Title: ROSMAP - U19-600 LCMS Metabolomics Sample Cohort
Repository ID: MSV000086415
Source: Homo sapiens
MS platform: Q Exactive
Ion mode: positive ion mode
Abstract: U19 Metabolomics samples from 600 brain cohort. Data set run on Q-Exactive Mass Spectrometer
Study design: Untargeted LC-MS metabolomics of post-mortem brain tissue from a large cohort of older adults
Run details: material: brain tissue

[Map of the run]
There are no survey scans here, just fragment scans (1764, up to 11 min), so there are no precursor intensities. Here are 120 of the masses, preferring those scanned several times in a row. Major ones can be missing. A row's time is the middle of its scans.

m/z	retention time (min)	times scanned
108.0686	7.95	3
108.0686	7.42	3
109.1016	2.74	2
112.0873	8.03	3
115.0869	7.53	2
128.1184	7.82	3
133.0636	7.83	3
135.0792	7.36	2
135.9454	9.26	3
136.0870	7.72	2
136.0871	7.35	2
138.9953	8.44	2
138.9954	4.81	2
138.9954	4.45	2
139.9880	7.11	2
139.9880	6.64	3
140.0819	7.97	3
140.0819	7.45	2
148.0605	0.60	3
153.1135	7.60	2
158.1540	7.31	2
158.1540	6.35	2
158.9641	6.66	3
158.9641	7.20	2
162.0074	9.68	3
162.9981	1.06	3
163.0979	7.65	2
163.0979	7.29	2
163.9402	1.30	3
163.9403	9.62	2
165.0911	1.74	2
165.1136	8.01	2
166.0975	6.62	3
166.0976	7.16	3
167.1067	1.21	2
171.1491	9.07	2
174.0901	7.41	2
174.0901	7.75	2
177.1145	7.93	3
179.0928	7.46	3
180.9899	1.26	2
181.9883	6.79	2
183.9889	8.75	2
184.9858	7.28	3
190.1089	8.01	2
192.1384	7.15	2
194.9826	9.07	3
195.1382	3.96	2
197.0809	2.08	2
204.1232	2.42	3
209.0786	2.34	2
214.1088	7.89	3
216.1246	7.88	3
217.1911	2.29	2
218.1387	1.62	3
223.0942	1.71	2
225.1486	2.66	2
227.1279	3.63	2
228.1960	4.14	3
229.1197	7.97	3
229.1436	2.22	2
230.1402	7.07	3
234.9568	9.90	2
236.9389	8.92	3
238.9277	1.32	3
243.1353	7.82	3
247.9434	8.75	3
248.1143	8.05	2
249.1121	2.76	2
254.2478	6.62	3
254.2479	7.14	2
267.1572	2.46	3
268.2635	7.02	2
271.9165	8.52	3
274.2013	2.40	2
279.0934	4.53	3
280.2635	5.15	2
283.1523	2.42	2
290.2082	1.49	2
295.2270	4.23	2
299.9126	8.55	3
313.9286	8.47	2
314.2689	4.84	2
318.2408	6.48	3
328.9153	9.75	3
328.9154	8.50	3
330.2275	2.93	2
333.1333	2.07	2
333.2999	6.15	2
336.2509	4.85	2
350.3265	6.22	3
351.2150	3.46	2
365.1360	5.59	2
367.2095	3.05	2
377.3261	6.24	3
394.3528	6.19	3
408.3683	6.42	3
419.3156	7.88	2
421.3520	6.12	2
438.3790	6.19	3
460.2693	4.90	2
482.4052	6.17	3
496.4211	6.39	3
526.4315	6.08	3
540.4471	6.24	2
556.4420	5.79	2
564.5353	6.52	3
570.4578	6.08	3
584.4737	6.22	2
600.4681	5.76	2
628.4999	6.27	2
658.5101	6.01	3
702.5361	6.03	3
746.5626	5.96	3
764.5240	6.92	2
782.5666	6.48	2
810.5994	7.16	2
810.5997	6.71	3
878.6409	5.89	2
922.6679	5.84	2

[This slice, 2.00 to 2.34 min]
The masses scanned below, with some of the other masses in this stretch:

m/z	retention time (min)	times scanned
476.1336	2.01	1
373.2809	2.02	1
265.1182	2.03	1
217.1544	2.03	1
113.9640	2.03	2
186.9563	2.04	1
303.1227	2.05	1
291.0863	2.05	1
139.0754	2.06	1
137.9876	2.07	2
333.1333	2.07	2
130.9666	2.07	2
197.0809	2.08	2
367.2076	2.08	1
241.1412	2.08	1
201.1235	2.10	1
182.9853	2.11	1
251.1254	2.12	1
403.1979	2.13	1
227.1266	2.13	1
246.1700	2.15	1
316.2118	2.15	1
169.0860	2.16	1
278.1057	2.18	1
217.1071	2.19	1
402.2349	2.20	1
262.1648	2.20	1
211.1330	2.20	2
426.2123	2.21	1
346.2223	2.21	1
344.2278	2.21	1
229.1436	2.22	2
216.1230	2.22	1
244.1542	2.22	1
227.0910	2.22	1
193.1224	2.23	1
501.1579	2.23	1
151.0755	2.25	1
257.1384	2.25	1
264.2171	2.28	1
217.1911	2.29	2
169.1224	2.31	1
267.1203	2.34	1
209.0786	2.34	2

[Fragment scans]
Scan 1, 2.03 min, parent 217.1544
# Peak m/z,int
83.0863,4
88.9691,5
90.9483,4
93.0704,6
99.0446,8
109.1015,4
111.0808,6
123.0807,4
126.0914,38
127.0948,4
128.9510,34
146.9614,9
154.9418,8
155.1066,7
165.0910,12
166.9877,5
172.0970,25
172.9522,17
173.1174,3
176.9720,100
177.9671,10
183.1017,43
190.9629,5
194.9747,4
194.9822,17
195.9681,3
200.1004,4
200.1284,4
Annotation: Ion C10H21N2O3+, likely [M+NH4]+ of C10H17NO3; structure open. Some main peaks are unassigned, so the spectrum may be mixed.

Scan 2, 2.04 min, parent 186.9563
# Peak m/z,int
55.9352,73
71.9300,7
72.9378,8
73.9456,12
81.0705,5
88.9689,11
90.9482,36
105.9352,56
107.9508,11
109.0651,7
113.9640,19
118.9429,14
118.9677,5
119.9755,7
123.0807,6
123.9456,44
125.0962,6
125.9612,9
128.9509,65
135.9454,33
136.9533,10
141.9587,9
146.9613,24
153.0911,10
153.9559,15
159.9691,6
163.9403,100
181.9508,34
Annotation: Reads as inorganic or metal-containing ion.

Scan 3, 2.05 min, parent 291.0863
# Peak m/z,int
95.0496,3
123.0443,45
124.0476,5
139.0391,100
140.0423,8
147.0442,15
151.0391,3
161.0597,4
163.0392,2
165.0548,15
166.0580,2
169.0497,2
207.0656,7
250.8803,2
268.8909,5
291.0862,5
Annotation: [M+H]+, C15H14O6, Oc1cc(O)c2c(c1)OC(c1ccc(O)c(O)c1)C(O)C2, epicatechin [level 2] The isomer 3`,4,4`,5,7-Pentahydroxyflavan (Oc1cc(O)c2c(c1)OC(c1ccc(O)c(O)c1)CC2O) fits about as well.
Assigned peaks:
  95.0496 C6H7O+ loss of C9H8O5
  123.0443 C7H7O2+ loss of C8H8O4
  139.0391 C7H7O3+ loss of C8H8O3
  147.0442 C9H7O2+ loss of C6H8O4
  151.0391 C8H7O3+ loss of C7H8O3
  161.0597 C10H9O2+ loss of C5H6O4
  163.0392 C9H7O3+ loss of C6H8O3
  165.0548 C9H9O3+ loss of C6H6O3
  169.0497 C8H9O4+ loss of C7H6O2
  207.0656 C11H11O4+ loss of C4H4O2
  291.0862 C15H15O6+ precursor

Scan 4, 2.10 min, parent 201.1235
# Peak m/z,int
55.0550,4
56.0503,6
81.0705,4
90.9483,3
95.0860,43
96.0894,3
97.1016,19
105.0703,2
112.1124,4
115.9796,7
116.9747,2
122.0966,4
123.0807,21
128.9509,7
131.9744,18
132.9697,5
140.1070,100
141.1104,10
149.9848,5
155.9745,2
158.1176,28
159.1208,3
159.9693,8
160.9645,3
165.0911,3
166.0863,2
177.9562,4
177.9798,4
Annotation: The ion is C9H17N2O3+.
Assigned peaks:
  55.0550 C4H7+ loss of C5H10N2O3
  56.0503 C3H6N+ loss of C6H11NO3
  81.0705 C6H9+ loss of C3H8N2O3
  95.0860 C7H11+ loss of C2H6N2O3
  97.1016 C7H13+ loss of C2H4N2O3
  123.0807 C8H11O+ loss of CH6N2O2
  140.1070 C8H14NO+ loss of CH3NO2
  158.1176 C8H16NO2+ loss of HNCO

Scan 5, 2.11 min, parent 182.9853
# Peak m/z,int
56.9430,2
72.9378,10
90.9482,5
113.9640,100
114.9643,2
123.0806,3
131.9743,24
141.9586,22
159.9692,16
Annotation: Reads as inorganic or metal-containing ion.

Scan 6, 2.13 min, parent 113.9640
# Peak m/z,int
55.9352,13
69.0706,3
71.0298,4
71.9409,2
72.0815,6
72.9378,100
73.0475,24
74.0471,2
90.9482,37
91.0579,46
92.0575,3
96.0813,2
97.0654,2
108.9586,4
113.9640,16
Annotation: Likely iron adduct ion: FeC2H4NO+.

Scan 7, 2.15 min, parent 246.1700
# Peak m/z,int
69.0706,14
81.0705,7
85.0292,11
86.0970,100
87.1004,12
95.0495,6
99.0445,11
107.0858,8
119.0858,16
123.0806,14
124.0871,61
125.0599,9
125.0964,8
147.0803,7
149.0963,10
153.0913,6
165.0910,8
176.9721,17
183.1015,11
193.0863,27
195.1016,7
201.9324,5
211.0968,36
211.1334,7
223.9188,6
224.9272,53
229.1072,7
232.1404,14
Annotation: The ion is C12H24NO4+.

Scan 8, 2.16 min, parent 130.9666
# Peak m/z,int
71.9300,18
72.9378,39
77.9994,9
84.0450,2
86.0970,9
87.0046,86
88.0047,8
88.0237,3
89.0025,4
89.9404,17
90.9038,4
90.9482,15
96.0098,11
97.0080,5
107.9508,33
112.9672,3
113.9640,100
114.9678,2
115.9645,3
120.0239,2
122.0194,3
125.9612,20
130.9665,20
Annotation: Likely iron adduct ion: FeC2H5NO2+.

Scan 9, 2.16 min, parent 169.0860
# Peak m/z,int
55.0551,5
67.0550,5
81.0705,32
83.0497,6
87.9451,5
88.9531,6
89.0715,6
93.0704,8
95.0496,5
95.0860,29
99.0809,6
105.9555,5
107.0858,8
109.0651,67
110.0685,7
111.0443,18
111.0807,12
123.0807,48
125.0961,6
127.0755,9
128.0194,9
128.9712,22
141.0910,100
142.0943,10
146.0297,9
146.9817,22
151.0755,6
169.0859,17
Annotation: The ion is C9H13O3+.
Assigned peaks:
  55.0551 C4H7+ loss of C5H6O3
  67.0550 C5H7+ loss of C4H6O3
  81.0705 C6H9+ loss of C3H4O3
  83.0497 C5H7O+ loss of C4H6O2
  93.0704 C7H9+ loss of C2H4O3
  95.0496 C6H7O+ loss of C3H6O2
  95.0860 C7H11+ loss of C2H2O3
  99.0809 C6H11O+ loss of C3H2O2
  107.0858 C8H11+ loss of CH2O3
  109.0651 C7H9O+ loss of C2H4O2
  111.0443 C6H7O2+ loss of C3H6O
  111.0807 C7H11O+ loss of C2H2O2
  123.0807 C8H11O+ loss of CH2O2
  125.0961 C8H13O+ loss of CO2
  127.0755 C7H11O2+ loss of C2H2O
  141.0910 C8H13O2+ loss of CO
  151.0755 C9H11O2+ loss of H2O
  169.0859 C9H13O3+ precursor

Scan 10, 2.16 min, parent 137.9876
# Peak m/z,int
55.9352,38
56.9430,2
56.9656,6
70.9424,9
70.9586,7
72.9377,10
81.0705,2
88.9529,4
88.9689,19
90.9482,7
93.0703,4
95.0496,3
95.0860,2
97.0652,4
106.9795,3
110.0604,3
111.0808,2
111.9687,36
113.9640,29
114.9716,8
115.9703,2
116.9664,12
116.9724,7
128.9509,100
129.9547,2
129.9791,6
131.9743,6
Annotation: Reads as inorganic or metal-containing ion.

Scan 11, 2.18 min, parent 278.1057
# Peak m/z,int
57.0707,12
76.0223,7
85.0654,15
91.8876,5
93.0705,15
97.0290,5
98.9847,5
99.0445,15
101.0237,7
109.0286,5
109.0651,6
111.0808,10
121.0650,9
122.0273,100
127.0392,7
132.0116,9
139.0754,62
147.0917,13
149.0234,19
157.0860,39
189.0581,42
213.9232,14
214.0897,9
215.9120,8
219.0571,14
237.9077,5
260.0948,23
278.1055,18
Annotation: Ion C11H20NO5S+, likely [M+H]+ of C11H19NO5S; structure open.
Assigned peaks:
  57.0707 C4H9+
  76.0223 C2H6NS+
  85.0654 C5H9O+ loss of C6H11NO4S
  93.0705 C7H9+ loss of C4H11NO5S
  97.0290 C5H5O2+ loss of C6H15NO3S
  99.0445 C5H7O2+ loss of C6H13NO3S
  101.0237 C4H5O3+ loss of C7H15NO2S
  109.0286 C6H5O2+
  109.0651 C7H9O+ loss of C4H11NO4S
  111.0808 C7H11O+ loss of C4H9NO4S
  121.0650 C8H9O+
  122.0273 C3H8NO2S+ loss of C8H12O3
  127.0392 C6H7O3+ loss of C5H13NO2S
  132.0116 C4H6NO2S+ loss of C7H14O3
  139.0754 C8H11O2+ loss of C3H9NO3S
  149.0234 C8H5O3+
  157.0860 C8H13O3+ loss of C3H7NO2S
  189.0581 C8H13O3S+ loss of C3H7NO2
  214.0897 C10H16NO2S+ loss of CH2O2 + H2O
  260.0948 C11H18NO4S+ loss of H2O
  278.1055 C11H20NO5S+ precursor

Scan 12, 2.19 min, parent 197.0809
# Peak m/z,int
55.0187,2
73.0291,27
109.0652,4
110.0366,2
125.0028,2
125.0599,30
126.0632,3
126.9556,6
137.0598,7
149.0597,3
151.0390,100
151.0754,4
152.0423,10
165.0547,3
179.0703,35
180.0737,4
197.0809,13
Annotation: Tentatively beta-Hydroxypropiovanillone, COc1cc(C(=O)CCO)ccc1O (C10H12O4, [M+H]+).
Structure candidates for C10H12O4 [M+H]+, most likely first:
  beta-Hydroxypropiovanillone, COc1cc(C(=O)CCO)ccc1O 0.56
  3-hydroxy-1-(3-hydroxy-4-methoxyphenyl)propan-1-one, COc1ccc(C(=O)CCO)cc1O 0.03
  other 0.41
Assigned peaks:
  73.0291 C3H5O2+ loss of C7H8O2
  125.0599 C7H9O2+ loss of C3H4O2
  137.0598 C8H9O2+ loss of C2H4O2
  151.0390 C8H7O3+ loss of C2H6O
  151.0754 C9H11O2+ loss of CH2O2
  179.0703 C10H11O3+ loss of H2O
  197.0809 C10H13O4+ precursor

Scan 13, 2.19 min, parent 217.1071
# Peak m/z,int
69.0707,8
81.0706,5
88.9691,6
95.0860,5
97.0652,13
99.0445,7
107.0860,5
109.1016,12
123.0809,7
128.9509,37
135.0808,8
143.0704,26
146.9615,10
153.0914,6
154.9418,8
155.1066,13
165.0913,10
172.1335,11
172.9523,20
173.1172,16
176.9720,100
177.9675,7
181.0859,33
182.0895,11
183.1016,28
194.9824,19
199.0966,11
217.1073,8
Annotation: The ion is C10H17O5+. A better scan would help confirm this. Some main peaks are unassigned, so the spectrum may be mixed.

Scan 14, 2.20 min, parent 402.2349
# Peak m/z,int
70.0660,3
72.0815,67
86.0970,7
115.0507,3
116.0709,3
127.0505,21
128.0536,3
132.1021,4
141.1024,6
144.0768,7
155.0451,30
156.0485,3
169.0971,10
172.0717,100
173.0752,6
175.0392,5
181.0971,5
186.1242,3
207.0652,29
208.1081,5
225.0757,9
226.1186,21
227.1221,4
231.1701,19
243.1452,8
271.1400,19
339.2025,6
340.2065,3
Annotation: Ion C17H32N5O6+, likely [M+H]+ of C17H31N5O6; structure open.
Structure candidates for C17H31N5O6 [M+H]+, most likely first:
  CC(C)CC(NC(=O)C(NC(=O)C(CC(N)=O)NC(=O)CN)C(C)C)C(=O)O (in silico) 0.09
  CCC(C)C(NC(=O)C(NC(=O)C(CC(N)=O)NC(=O)CN)C(C)C)C(=O)O (in silico) 0.03
  other 0.88
Assigned peaks:
  72.0815 C4H10N+
  86.0970 C5H12N+
  127.0505 C5H7N2O2+
  132.1021 C6H14NO2+
  141.1024 C7H13N2O+
  144.0768 C5H10N3O2+
  155.0451 C6H7N2O3+
  169.0971 C8H13N2O2+
  172.0717 C6H10N3O3+
  175.0392 C10H7O3+
  181.0971 C9H13N2O2+
  207.0652 C11H11O4+
  208.1081 C10H14N3O2+ loss of C7H18N2O4
  225.0757 C11H13O5+ loss of C6H19N5O
  226.1186 C10H16N3O3+ loss of C7H16N2O3
  231.1701 C11H23N2O3+ loss of C6H9N3O3
  243.1452 C10H19N4O3+ loss of C7H13NO3
  271.1400 C11H19N4O4+ loss of C6H13NO2
  339.2025 C16H27N4O4+ loss of CH5NO2

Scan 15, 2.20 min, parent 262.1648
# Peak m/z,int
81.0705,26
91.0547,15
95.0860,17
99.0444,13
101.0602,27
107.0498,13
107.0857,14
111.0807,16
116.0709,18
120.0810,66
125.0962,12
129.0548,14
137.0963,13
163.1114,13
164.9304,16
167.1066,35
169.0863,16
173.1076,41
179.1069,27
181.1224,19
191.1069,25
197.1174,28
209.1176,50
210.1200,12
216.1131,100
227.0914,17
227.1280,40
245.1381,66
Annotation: The ion is C12H24NO5+. A better scan would help confirm this.
Assigned peaks:
  81.0705 C6H9+ loss of C6H15NO5
  91.0547 C7H7+
  95.0860 C7H11+ loss of C5H13NO5
  99.0444 C5H7O2+ loss of C7H17NO3
  101.0602 C5H9O2+ loss of C7H15NO3
  107.0498 C7H7O+
  107.0857 C8H11+
  111.0807 C7H11O+ loss of C5H13NO4
  125.0962 C8H13O+ loss of C4H11NO4
  129.0548 C6H9O3+ loss of C6H15NO2
  137.0963 C9H13O+
  163.1114 C11H15O+
  167.1066 C10H15O2+
  169.0863 C9H13O3+
  179.1069 C11H15O2+
  181.1224 C11H17O2+
  191.1069 C12H15O2+
  197.1174 C11H17O3+
  209.1176 C12H17O3+ loss of 2 H2O + NH3
  227.1280 C12H19O4+ loss of H2O + NH3
  245.1381 C12H21O5+ loss of NH3

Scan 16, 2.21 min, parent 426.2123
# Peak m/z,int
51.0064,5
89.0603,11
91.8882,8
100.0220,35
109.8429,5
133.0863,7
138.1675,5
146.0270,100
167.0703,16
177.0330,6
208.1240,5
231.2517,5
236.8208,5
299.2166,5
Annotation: Best ion formula, uncertain: C21H32NO8+. A better scan would help confirm this. Some main peaks are unassigned, so the spectrum may be mixed.

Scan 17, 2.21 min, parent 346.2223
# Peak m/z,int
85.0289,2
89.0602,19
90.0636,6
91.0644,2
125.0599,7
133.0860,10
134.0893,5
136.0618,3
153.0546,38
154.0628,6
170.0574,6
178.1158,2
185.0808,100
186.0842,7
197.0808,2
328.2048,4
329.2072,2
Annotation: Best ion formula, uncertain: C17H32NO6+.
Assigned peaks:
  89.0602 C4H9O2+
  125.0599 C7H9O2+
  133.0860 C6H13O3+
  153.0546 C8H9O3+
  185.0808 C9H13O4+ loss of C8H19NO2

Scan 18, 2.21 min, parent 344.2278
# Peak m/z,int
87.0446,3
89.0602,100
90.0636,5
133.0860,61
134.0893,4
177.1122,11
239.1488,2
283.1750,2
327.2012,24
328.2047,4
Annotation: [M+NH4]+ of C14H30O8: heptaethylene glycol, OCCOCCOCCOCCOCCOCCOCCO. Class: Organooxygen compounds.
Structure candidates for C14H30O8 [M+NH4]+, most likely first:
  heptaethylene glycol, OCCOCCOCCOCCOCCOCCOCCO 0.96
  other 0.04
Assigned peaks:
  89.0602 C4H9O2+ from *CCOCCO
  133.0860 C6H13O3+ from *CCOCCOCCO
  177.1122 C8H17O4+ from *CCOCCOCCOCCO
  327.2012 C14H31O8+ loss of NH3

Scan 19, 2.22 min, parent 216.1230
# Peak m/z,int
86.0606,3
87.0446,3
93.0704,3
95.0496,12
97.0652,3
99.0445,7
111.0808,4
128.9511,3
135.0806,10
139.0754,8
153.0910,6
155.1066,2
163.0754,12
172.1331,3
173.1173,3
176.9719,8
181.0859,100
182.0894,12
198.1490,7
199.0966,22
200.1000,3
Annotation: The ion is C10H18NO4+.
Assigned peaks:
  95.0496 C6H7O+ loss of C4H11NO3
  99.0445 C5H7O2+ loss of C5H11NO2
  135.0806 C9H11O+
  139.0754 C8H11O2+ loss of C2H7NO2
  153.0910 C9H13O2+ loss of CH5NO2
  163.0754 C10H11O2+ loss of 2 H2O + NH3
  181.0859 C10H13O3+ loss of H2O + NH3
  199.0966 C10H15O4+ loss of NH3

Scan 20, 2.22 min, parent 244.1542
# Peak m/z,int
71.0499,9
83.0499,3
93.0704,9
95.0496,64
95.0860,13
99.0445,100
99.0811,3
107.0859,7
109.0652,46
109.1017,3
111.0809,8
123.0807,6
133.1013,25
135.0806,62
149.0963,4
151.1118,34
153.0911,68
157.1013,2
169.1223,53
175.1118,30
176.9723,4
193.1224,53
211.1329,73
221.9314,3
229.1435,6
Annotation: The ion is C12H22NO4+.
Assigned peaks:
  71.0499 C4H7O+ loss of C8H15NO3
  93.0704 C7H9+ loss of C5H13NO4
  95.0496 C6H7O+ loss of C6H15NO3
  95.0860 C7H11+ loss of C5H11NO4
  99.0445 C5H7O2+ loss of C7H15NO2
  107.0859 C8H11+ loss of C4H11NO4
  109.0652 C7H9O+ loss of C5H13NO3
  111.0809 C7H11O+ loss of C5H11NO3
  123.0807 C8H11O+ loss of C4H11NO3
  133.1013 C10H13+
  135.0806 C9H11O+
  149.0963 C10H13O+
  151.1118 C10H15O+ loss of C2H7NO3
  153.0911 C9H13O2+ loss of C3H9NO2
  169.1223 C10H17O2+ loss of C2H5NO2

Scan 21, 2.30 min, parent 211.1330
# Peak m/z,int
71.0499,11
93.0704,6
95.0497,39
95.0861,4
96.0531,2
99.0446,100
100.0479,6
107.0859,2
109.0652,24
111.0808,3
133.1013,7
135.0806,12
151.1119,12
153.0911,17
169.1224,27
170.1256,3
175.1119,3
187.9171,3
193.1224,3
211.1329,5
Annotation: The ion is C12H19O3+.
Assigned peaks:
  71.0499 C4H7O+ loss of C8H12O2
  93.0704 C7H9+ loss of C5H10O3
  95.0497 C6H7O+ loss of C6H12O2
  99.0446 C5H7O2+ loss of C7H12O
  109.0652 C7H9O+ loss of C5H10O2
  133.1013 C10H13+ loss of C2H6O3
  135.0806 C9H11O+ loss of C3H8O2
  151.1119 C10H15O+ loss of C2H4O2
  153.0911 C9H13O2+ loss of C3H6O
  169.1224 C10H17O2+ loss of C2H2O
  211.1329 C12H19O3+ precursor

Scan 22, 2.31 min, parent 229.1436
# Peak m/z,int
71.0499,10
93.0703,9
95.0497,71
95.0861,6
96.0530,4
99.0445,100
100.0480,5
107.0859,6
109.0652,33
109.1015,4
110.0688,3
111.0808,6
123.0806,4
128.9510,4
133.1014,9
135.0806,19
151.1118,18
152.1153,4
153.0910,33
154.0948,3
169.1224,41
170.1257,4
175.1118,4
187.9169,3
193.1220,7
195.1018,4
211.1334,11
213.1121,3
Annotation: The ion is C12H21O4+.
Assigned peaks:
  71.0499 C4H7O+ loss of C8H14O3
  93.0703 C7H9+ loss of C5H12O4
  95.0497 C6H7O+ loss of C6H14O3
  95.0861 C7H11+ loss of C5H10O4
  99.0445 C5H7O2+ loss of C7H14O2
  107.0859 C8H11+ loss of C4H10O4
  109.0652 C7H9O+ loss of C5H12O3
  111.0808 C7H11O+ loss of C5H10O3
  133.1014 C10H13+
  135.0806 C9H11O+
  151.1118 C10H15O+ loss of C2H6O3
  153.0910 C9H13O2+ loss of C3H8O2
  169.1224 C10H17O2+ loss of C2H4O2
  193.1220 C12H17O2+ loss of 2 H2O
  211.1334 C12H19O3+ loss of H2O

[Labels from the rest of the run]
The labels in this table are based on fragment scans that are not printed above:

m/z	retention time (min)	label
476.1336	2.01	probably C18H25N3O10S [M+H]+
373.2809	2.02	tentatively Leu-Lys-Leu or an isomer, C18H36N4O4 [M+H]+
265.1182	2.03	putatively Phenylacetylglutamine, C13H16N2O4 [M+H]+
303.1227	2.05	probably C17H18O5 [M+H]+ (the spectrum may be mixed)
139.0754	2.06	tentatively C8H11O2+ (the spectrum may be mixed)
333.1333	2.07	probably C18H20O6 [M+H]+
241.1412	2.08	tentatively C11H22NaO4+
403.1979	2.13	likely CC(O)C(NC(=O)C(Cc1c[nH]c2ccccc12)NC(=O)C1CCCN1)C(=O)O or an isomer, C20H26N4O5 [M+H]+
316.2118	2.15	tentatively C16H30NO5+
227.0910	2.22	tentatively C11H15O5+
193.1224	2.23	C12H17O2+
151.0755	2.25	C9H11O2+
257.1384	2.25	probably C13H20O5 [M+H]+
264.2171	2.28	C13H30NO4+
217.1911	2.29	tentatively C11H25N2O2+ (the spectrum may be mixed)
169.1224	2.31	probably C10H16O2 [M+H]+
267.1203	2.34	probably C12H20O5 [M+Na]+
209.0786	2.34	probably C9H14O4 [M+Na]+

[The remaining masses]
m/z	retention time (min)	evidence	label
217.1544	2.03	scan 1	probably C10H17NO3 [M+NH4]+ (the spectrum may be mixed)
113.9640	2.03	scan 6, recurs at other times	probably an iron adduct ion (perhaps background, or a peak's tail)
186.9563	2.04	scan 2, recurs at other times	probably an inorganic or metal-containing ion (perhaps background, or a peak's tail)
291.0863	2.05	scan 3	putatively epicatechin or an isomer, C15H14O6 [M+H]+
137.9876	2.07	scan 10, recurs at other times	probably an inorganic or metal-containing ion (perhaps background, or a peak's tail)
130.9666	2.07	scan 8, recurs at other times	probably an iron adduct ion (perhaps background, or a peak's tail)
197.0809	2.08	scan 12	tentatively beta-Hydroxypropiovanillone, C10H12O4 [M+H]+
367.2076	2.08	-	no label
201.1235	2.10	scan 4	C9H17N2O3+
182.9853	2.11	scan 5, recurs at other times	probably an inorganic or metal-containing ion (perhaps background, or a peak's tail)
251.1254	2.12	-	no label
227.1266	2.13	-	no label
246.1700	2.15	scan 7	probably C12H24NO4+
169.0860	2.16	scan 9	C9H13O3+
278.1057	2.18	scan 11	probably C11H19NO5S [M+H]+
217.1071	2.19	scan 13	probably C10H17O5+ (the spectrum may be mixed)
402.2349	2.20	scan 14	probably C17H31N5O6 [M+H]+
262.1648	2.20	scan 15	probably C12H24NO5+
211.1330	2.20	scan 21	C12H19O3+
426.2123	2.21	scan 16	tentatively C21H32NO8+ (the spectrum may be mixed)
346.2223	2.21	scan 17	tentatively C17H32NO6+
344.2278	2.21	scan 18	heptaethylene glycol, C14H30O8 [M+NH4]+, usually a lab contaminant
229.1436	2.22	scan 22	C12H21O4+
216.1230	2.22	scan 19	C10H18NO4+
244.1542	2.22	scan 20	C12H22NO4+
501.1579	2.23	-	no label